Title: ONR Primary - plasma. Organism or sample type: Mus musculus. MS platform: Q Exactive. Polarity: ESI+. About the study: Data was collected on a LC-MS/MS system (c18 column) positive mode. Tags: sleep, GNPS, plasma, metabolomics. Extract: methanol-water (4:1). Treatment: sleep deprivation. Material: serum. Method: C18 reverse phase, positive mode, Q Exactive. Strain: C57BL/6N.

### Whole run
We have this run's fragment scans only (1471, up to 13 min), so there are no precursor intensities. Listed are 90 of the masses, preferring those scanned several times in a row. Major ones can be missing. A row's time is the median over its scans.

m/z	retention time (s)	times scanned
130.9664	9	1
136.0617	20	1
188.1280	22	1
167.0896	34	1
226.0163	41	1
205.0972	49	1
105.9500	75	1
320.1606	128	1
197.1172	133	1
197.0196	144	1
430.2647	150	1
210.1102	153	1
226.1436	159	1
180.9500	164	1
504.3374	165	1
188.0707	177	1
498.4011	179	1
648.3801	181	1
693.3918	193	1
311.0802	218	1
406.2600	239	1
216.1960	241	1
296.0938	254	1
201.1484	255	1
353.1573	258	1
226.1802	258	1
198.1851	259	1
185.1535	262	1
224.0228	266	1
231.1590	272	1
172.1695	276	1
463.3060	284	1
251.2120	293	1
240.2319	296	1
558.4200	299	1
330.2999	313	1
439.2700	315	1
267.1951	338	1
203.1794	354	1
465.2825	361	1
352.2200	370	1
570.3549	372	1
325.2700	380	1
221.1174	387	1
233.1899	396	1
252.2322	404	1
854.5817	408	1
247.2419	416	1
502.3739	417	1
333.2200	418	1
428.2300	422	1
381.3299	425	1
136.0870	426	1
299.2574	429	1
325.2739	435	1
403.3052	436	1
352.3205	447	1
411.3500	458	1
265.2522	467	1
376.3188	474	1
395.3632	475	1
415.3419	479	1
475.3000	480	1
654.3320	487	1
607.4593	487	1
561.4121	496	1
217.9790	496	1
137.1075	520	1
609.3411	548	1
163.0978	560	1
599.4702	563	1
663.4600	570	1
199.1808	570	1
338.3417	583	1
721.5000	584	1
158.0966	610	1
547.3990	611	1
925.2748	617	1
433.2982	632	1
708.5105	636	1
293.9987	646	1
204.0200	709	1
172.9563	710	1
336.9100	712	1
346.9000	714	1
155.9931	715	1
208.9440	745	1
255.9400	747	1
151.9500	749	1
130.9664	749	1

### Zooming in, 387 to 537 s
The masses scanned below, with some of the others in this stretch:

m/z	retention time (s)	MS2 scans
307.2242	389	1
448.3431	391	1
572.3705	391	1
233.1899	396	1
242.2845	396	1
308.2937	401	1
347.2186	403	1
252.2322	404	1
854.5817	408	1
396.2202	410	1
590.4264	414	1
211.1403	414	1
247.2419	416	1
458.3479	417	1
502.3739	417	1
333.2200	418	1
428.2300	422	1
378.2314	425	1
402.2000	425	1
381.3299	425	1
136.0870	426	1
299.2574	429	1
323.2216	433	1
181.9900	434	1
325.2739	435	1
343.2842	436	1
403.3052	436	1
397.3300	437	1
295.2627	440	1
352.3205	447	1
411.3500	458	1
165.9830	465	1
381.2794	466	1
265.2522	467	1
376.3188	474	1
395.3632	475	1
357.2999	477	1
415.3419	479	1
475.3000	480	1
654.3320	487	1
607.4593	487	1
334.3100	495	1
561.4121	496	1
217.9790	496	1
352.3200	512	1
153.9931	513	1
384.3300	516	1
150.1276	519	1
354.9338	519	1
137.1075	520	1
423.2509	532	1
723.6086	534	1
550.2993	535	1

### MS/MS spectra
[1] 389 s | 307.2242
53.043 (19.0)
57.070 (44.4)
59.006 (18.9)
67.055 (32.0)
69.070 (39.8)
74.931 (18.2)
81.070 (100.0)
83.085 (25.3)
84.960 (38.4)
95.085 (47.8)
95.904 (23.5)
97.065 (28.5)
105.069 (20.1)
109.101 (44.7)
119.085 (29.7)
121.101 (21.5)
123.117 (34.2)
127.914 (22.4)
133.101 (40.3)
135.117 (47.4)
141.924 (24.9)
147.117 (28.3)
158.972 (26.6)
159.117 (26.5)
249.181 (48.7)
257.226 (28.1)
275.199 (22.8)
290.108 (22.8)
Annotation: The ion is C17H32NaO3+. Another ion of the same compound would help confirm this.
Fragment ions:
- 57.070 = C4H9+
- 67.055 = C5H7+
- 69.070 = C5H9+
- 81.070 = C6H9+
- 83.085 = C6H11+
- 95.085 = C7H11+
- 97.065 = C6H9O+
- 105.069 = C8H9+
- 109.101 = C8H13+
- 119.085 = C9H11+
- 121.101 = C9H13+
- 123.117 = C9H15+
- 133.101 = C10H13+
- 135.117 = C10H15+
- 147.117 = C11H15+
- 159.117 = C12H15+
- 249.181 = C14H26NaO2+
- 275.199 = C16H28NaO2+

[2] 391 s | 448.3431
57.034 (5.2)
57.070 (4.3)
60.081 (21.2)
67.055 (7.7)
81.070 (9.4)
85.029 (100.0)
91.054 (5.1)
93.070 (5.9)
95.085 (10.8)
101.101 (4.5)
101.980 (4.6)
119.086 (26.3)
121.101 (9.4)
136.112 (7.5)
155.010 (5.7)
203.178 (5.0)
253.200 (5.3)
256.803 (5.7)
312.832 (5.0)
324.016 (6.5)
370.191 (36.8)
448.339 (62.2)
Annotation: Fragments with one fitting formula: 136.112 C9H14N+, 121.101 C9H13+, 119.086 C9H11+, 95.085 C7H11+, 93.070 C7H9+, 91.054 C7H7+, 85.029 C4H5O2+, 81.070 C6H9+, 67.055 C5H7+, 60.081 C3H10N+, 57.034 C3H5O+. Often a marker: 85.029 (the acylcarnitine marker); isomers are possible. Formula: undetermined. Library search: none.

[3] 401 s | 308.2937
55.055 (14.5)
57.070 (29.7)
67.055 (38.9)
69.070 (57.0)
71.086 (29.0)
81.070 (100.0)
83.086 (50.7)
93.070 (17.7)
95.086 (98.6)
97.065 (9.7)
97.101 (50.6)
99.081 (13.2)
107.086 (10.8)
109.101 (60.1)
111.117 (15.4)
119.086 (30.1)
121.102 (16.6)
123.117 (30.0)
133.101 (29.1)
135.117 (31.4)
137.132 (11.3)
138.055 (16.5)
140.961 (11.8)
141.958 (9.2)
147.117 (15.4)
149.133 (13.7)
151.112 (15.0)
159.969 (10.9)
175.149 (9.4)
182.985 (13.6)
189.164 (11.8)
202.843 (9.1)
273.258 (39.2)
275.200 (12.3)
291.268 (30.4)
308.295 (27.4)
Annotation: The ion is C20H38NO+.
Fragment ions:
- 55.055 = C4H7+
- 57.070 = C4H9+
- 67.055 = C5H7+
- 69.070 = C5H9+
- 71.086 = C5H11+
- 81.070 = C6H9+
- 83.086 = C6H11+
- 93.070 = C7H9+
- 95.086 = C7H11+
- 97.065 = C6H9O+
- 97.101 = C7H13+
- 99.081 = C6H11O+
- 107.086 = C8H11+
- 109.101 = C8H13+
- 111.117 = C8H15+
- 119.086 = C9H11+
- 121.102 = C9H13+
- 123.117 = C9H15+
- 133.101 = C10H13+
- 135.117 = C10H15+
- 137.132 = C10H17+
- 147.117 = C11H15+
- 149.133 = C11H17+
- 151.112 = C10H15O+
- 273.258 = C20H33+
- 291.268 = C20H35O+
- 308.295 = C20H38NO+ precursor

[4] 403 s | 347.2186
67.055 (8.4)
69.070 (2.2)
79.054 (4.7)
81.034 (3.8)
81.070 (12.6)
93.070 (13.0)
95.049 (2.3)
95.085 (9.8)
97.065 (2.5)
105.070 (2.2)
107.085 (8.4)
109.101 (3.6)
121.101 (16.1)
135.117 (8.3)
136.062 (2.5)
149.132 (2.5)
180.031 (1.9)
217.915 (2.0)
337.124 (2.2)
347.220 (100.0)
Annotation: The ion is C19H32NaO4+. Another ion of the same compound would help confirm this.
Fragment ions:
- 67.055 = C5H7+
- 69.070 = C5H9+
- 79.054 = C6H7+
- 81.034 = C5H5O+
- 81.070 = C6H9+
- 93.070 = C7H9+
- 95.049 = C6H7O+
- 95.085 = C7H11+
- 97.065 = C6H9O+
- 105.070 = C8H9+
- 107.085 = C8H11+
- 109.101 = C8H13+
- 121.101 = C9H13+
- 135.117 = C10H15+
- 149.132 = C11H17+
- 347.220 = C19H32NaO4+ precursor

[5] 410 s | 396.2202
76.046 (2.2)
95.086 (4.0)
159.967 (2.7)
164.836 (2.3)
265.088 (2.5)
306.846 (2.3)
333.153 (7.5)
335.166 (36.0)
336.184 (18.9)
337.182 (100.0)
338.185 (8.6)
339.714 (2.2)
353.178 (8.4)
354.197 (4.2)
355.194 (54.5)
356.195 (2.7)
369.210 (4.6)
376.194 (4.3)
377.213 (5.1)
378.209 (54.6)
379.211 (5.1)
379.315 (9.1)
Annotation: Level 4: C21H34NO4S+.
Fragment ions:
- 95.086 = C7H11+
- 333.153 = C19H25O3S+
- 335.166 = C19H27O3S+
- 337.182 = C19H29O3S+
- 353.178 = C19H29O4S+
- 355.194 = C19H31O4S+
- 369.210 = C20H33O4S+
- 378.209 = C21H32NO3S+

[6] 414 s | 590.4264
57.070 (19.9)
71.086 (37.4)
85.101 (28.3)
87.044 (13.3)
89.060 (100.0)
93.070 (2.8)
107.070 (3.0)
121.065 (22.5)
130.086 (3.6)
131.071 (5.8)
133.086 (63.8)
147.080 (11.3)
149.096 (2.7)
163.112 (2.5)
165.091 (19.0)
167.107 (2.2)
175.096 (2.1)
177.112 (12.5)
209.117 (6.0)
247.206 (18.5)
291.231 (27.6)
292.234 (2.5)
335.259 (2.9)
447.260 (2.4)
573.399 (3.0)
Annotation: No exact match. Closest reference: Nonoxynol-9, CCCCCCCCCc1ccc(OCCOCCOCCOCCOCCOCCOCCOCCOCCO)cc1 ([M+NH4]+ 634.4525), shifted by -44.0262 (-C2H4O). (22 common, 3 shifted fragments) That gives C31H56O9 ([M+NH4]+).
Fragment ions:
- 57.070 = C4H9+
- 71.086 = C5H11+
- 85.101 = C6H13+
- 87.044 = C4H7O2+
- 93.070 = C7H9+
- 107.070 = C4H11O3+
- 121.065 = C8H9O+
- 131.071 = C6H11O3+
- 147.080 = C10H11O+
- 149.096 = C10H13O+
- 163.112 = C11H15O+
- 165.091 = C10H13O2+
- 167.107 = C10H15O2+
- 175.096 = C8H15O4+
- 209.117 = C12H17O3+
- 247.206 = C17H27O+
- 291.231 = C19H31O2+
- 447.260 = C22H39O9+
- 573.399 = C31H57O9+

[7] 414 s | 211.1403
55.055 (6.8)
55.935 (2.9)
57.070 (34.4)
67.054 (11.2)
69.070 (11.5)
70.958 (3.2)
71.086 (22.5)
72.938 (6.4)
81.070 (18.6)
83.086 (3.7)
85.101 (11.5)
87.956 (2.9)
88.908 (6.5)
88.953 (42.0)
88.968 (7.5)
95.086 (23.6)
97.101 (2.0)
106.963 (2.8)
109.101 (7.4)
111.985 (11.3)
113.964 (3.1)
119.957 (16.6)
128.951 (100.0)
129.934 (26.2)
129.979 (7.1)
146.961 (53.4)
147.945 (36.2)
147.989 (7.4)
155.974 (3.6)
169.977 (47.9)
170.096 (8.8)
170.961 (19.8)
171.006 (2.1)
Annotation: Fragments with one fitting formula: 85.101 C6H13+, 71.086 C5H11+, 69.070 C5H9+, 57.070 C4H9+, 55.055 C4H7+. Formula: undetermined. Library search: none.

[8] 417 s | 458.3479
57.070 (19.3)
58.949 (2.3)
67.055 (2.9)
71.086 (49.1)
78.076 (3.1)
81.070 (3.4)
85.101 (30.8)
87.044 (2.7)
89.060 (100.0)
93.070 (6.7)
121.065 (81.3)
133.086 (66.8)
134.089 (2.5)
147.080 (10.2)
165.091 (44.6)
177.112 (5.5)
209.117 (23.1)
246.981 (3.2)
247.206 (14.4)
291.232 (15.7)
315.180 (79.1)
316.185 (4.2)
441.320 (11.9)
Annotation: The ion is C25H48NO6+. Class: Benzene and substituted derivatives.
Fragment ions:
- 57.070 = C4H9+
- 71.086 = C5H11+
- 85.101 = C6H13+
- 93.070 = C7H9+
- 121.065 = C8H9O+
- 147.080 = C10H11O+
- 165.091 = C10H13O2+
- 209.117 = C12H17O3+
- 247.206 = C17H27O+
- 315.180 = C16H27O6+
- 441.320 = C25H45O6+

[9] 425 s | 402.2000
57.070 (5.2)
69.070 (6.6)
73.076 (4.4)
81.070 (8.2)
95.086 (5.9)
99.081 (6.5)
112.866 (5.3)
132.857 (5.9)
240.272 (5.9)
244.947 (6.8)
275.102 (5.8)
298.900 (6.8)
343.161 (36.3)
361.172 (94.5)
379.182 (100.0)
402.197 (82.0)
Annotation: Fragments with one fitting formula: 99.081 C6H11O+, 95.086 C7H11+, 81.070 C6H9+, 69.070 C5H9+, 57.070 C4H9+. Formula: undetermined. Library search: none.

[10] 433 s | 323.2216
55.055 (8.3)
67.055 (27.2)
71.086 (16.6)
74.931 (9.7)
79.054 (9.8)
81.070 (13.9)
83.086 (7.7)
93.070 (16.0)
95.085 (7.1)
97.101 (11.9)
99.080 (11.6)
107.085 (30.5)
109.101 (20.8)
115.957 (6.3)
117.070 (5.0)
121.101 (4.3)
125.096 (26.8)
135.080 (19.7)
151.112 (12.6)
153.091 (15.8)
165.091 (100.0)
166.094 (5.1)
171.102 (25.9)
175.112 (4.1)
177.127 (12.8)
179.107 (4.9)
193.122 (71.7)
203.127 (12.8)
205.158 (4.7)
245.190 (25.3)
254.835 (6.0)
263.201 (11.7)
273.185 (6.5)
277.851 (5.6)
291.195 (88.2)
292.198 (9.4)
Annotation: C19H31O4+; most likely C19H30O4 as [M+H]+. No structure assigned.
Fragment ions:
- 55.055 = C4H7+
- 67.055 = C5H7+
- 71.086 = C5H11+
- 79.054 = C6H7+
- 81.070 = C6H9+
- 83.086 = C6H11+
- 93.070 = C7H9+
- 95.085 = C7H11+
- 97.101 = C7H13+
- 99.080 = C6H11O+
- 107.085 = C8H11+
- 109.101 = C8H13+
- 117.070 = C9H9+
- 121.101 = C9H13+
- 125.096 = C8H13O+
- 135.080 = C9H11O+
- 151.112 = C10H15O+
- 153.091 = C9H13O2+
- 165.091 = C10H13O2+
- 171.102 = C9H15O3+
- 175.112 = C12H15O+
- 177.127 = C12H17O+
- 179.107 = C11H15O2+
- 193.122 = C12H17O2+
- 203.127 = C10H19O4+
- 205.158 = C14H21O+
- 245.190 = C17H25O+
- 263.201 = C17H27O2+
- 273.185 = C18H25O2+
- 291.195 = C18H27O3+

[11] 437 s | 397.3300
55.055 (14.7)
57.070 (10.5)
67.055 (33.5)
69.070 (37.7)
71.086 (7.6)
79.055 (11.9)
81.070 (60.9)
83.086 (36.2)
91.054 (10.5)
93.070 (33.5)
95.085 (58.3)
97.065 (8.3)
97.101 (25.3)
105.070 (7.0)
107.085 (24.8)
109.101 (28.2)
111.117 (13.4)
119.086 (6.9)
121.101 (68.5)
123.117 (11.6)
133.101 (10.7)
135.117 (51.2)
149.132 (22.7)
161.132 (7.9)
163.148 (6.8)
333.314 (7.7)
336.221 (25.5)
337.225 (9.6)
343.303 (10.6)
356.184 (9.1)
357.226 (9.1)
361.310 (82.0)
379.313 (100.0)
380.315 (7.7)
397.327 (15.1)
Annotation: The ion is C24H45O4+. Class: Fatty Acyls.
Fragment ions:
- 55.055 = C4H7+
- 57.070 = C4H9+
- 67.055 = C5H7+
- 69.070 = C5H9+
- 71.086 = C5H11+
- 79.055 = C6H7+
- 81.070 = C6H9+
- 83.086 = C6H11+
- 91.054 = C7H7+
- 93.070 = C7H9+
- 95.085 = C7H11+
- 97.065 = C6H9O+
- 97.101 = C7H13+
- 105.070 = C8H9+
- 107.085 = C8H11+
- 109.101 = C8H13+
- 111.117 = C8H15+
- 119.086 = C9H11+
- 121.101 = C9H13+
- 123.117 = C9H15+
- 133.101 = C10H13+
- 135.117 = C10H15+
- 149.132 = C11H17+
- 161.132 = C12H17+
- 163.148 = C12H19+
- 333.314 = C23H41O+
- 361.310 = C24H41O2+
- 397.327 = C24H45O4+ precursor

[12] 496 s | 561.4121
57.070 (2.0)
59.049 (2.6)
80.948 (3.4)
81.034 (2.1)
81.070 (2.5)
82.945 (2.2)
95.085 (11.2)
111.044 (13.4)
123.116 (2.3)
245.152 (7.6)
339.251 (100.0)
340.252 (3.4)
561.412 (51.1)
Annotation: C32H58NaO6+; most likely C32H58O6 as [M+Na]+. No structure assigned.
Fragment ions:
- 95.085 = C7H11+
- 111.044 = C6H7O2+
- 245.152 = C14H22NaO2+
- 339.251 = C18H36NaO4+
- 561.412 = C32H58NaO6+ precursor

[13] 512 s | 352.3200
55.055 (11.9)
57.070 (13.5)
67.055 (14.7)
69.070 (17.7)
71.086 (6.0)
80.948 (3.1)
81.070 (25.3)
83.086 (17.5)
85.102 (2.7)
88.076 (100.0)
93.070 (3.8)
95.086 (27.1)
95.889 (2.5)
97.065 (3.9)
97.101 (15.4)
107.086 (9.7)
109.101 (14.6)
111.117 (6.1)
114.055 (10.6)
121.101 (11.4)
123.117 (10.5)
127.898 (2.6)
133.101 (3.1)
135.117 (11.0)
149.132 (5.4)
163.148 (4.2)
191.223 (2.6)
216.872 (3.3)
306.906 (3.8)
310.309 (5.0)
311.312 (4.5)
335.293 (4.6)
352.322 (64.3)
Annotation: C22H42NO2+; most likely C22H41NO2 as [M+H]+. No structure assigned.
Fragment ions:
- 55.055 = C4H7+
- 57.070 = C4H9+
- 67.055 = C5H7+
- 69.070 = C5H9+
- 71.086 = C5H11+
- 81.070 = C6H9+
- 83.086 = C6H11+
- 88.076 = C4H10NO+
- 95.086 = C7H11+
- 97.101 = C7H13+
- 107.086 = C8H11+
- 109.101 = C8H13+
- 111.117 = C8H15+
- 114.055 = C5H8NO2+
- 121.101 = C9H13+
- 123.117 = C9H15+
- 135.117 = C10H15+
- 149.132 = C11H17+
- 163.148 = C12H19+
- 310.309 = C20H40NO+
- 335.293 = C22H39O2+
- 352.322 = C22H42NO2+ precursor
Chance of each structure for C22H41NO2 [M+H]+:
- 0.45 1-morpholin-4-yloctadec-9-en-1-one, CCCCCCCCC=CCCCCCCCC(=O)N1CCOCC1
- 0.55 other

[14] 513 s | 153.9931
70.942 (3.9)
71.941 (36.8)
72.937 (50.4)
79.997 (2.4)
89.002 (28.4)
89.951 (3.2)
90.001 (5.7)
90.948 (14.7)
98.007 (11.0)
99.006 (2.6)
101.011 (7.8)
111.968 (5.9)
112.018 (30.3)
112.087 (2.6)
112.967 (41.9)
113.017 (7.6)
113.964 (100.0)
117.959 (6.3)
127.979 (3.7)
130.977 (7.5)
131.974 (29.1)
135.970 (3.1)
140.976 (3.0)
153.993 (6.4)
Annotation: Likely inorganic or metal-containing ion.

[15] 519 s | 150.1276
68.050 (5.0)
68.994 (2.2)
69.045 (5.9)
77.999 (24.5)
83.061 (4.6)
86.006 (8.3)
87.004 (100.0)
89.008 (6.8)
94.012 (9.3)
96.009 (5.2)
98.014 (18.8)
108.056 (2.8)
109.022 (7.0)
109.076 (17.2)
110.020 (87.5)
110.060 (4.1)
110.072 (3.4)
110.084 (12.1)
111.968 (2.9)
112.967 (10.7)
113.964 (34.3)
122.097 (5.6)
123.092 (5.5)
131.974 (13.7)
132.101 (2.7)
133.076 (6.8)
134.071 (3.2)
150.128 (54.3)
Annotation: Best ion formula, uncertain: C10H16N+. This spectrum alone may not be enough to confirm it. Much of the strong signal is not assigned to this ion.

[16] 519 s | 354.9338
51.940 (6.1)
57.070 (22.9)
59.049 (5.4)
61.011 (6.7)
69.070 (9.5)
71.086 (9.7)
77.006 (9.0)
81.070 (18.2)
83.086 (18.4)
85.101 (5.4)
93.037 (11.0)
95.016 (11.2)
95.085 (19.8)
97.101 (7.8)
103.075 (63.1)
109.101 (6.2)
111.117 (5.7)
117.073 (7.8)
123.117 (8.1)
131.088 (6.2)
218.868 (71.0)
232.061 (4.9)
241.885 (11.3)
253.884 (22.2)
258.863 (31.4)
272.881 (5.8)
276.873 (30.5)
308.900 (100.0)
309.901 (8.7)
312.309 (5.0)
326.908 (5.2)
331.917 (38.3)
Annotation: Likely inorganic or metal-containing ion.

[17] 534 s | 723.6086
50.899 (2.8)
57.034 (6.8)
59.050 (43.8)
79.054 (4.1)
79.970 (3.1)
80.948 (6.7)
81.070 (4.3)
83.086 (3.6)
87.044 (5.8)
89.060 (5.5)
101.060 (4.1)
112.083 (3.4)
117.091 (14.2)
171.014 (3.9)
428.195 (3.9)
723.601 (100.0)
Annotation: Fragments with one fitting formula: 117.091 C6H13O2+, 101.060 C5H9O2+, 89.060 C4H9O2+, 87.044 C4H7O2+, 83.086 C6H11+, 81.070 C6H9+, 79.054 C6H7+, 59.050 C3H7O+, 57.034 C3H5O+. Tentative formulas, best first: C51H79O2+, score 0.34. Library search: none.

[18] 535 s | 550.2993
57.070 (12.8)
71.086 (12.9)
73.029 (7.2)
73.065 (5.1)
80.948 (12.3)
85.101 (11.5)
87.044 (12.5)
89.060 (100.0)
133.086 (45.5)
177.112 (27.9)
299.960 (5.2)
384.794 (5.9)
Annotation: Fragments with one fitting formula: 133.086 C6H13O3+, 89.060 C4H9O2+, 87.044 C4H7O2+, 85.101 C6H13+, 73.065 C4H9O+, 73.029 C3H5O2+, 71.086 C5H11+, 57.070 C4H9+. Often a marker: 133.086 (polyethylene glycol unit), 89.060 (polyethylene glycol unit); isomers are possible. Tentative formulas, best first: C29H44NO9+, score 0.27; C27H45NNaO9+, score 0.08. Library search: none.

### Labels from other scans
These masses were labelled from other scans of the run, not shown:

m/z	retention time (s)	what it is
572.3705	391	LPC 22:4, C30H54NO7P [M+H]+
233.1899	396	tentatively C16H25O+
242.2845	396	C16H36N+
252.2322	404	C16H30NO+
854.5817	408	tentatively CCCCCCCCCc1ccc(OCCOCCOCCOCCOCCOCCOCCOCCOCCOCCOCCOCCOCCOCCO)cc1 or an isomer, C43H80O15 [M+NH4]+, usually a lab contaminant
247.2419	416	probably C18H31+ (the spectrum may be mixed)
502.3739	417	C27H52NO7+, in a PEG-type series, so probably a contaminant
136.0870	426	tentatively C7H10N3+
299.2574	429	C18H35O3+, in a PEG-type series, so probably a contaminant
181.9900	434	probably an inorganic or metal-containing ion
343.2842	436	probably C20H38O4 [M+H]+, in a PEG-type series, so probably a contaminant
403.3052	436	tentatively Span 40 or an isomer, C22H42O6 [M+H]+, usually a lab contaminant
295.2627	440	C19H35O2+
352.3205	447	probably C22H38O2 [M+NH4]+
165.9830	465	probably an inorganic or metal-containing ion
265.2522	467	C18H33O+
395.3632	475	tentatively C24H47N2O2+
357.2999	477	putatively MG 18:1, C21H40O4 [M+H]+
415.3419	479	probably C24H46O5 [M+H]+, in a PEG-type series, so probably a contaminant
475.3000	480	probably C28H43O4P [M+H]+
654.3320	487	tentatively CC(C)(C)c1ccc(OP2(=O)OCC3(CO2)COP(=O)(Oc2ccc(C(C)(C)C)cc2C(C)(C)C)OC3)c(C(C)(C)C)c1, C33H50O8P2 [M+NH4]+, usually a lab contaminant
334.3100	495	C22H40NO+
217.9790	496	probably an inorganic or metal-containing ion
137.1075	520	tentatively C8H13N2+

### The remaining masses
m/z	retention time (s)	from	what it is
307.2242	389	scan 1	probably C17H32NaO3+
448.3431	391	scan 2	not assigned
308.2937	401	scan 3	C20H38NO+
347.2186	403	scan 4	probably C19H32NaO4+
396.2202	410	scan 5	C21H34NO4S+
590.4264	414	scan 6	probably C31H56O9 [M+NH4]+, in a PEG-type series, so probably a contaminant
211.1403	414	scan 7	not assigned
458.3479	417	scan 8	C25H48NO6+, in a PEG-type series, so probably a contaminant
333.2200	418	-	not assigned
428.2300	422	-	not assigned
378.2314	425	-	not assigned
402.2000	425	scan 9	not assigned
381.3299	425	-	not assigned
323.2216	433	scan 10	probably C19H30O4 [M+H]+
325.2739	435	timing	probably [M+H-H2O]+ of the molecule that gives 343.2842 (C20H38O4), in a PEG-type series, so probably a contaminant
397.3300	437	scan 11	C24H45O4+
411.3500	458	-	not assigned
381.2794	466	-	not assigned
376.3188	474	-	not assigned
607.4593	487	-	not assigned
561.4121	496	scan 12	probably C32H58O6 [M+Na]+
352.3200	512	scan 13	probably C22H41NO2 [M+H]+
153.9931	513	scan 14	probably an inorganic or metal-containing ion
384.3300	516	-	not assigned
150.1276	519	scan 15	tentatively C10H16N+ (the spectrum may be mixed)
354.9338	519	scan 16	probably an inorganic or metal-containing ion
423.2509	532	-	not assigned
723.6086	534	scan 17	not assigned
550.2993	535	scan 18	not assigned

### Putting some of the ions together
- At 436 s, 2 masses probably come from one molecule, C20H38O4, in a PEG-type series, so probably a contaminant: 343.2842 [M+H]+ and 325.2739 [M+H-H2O]+.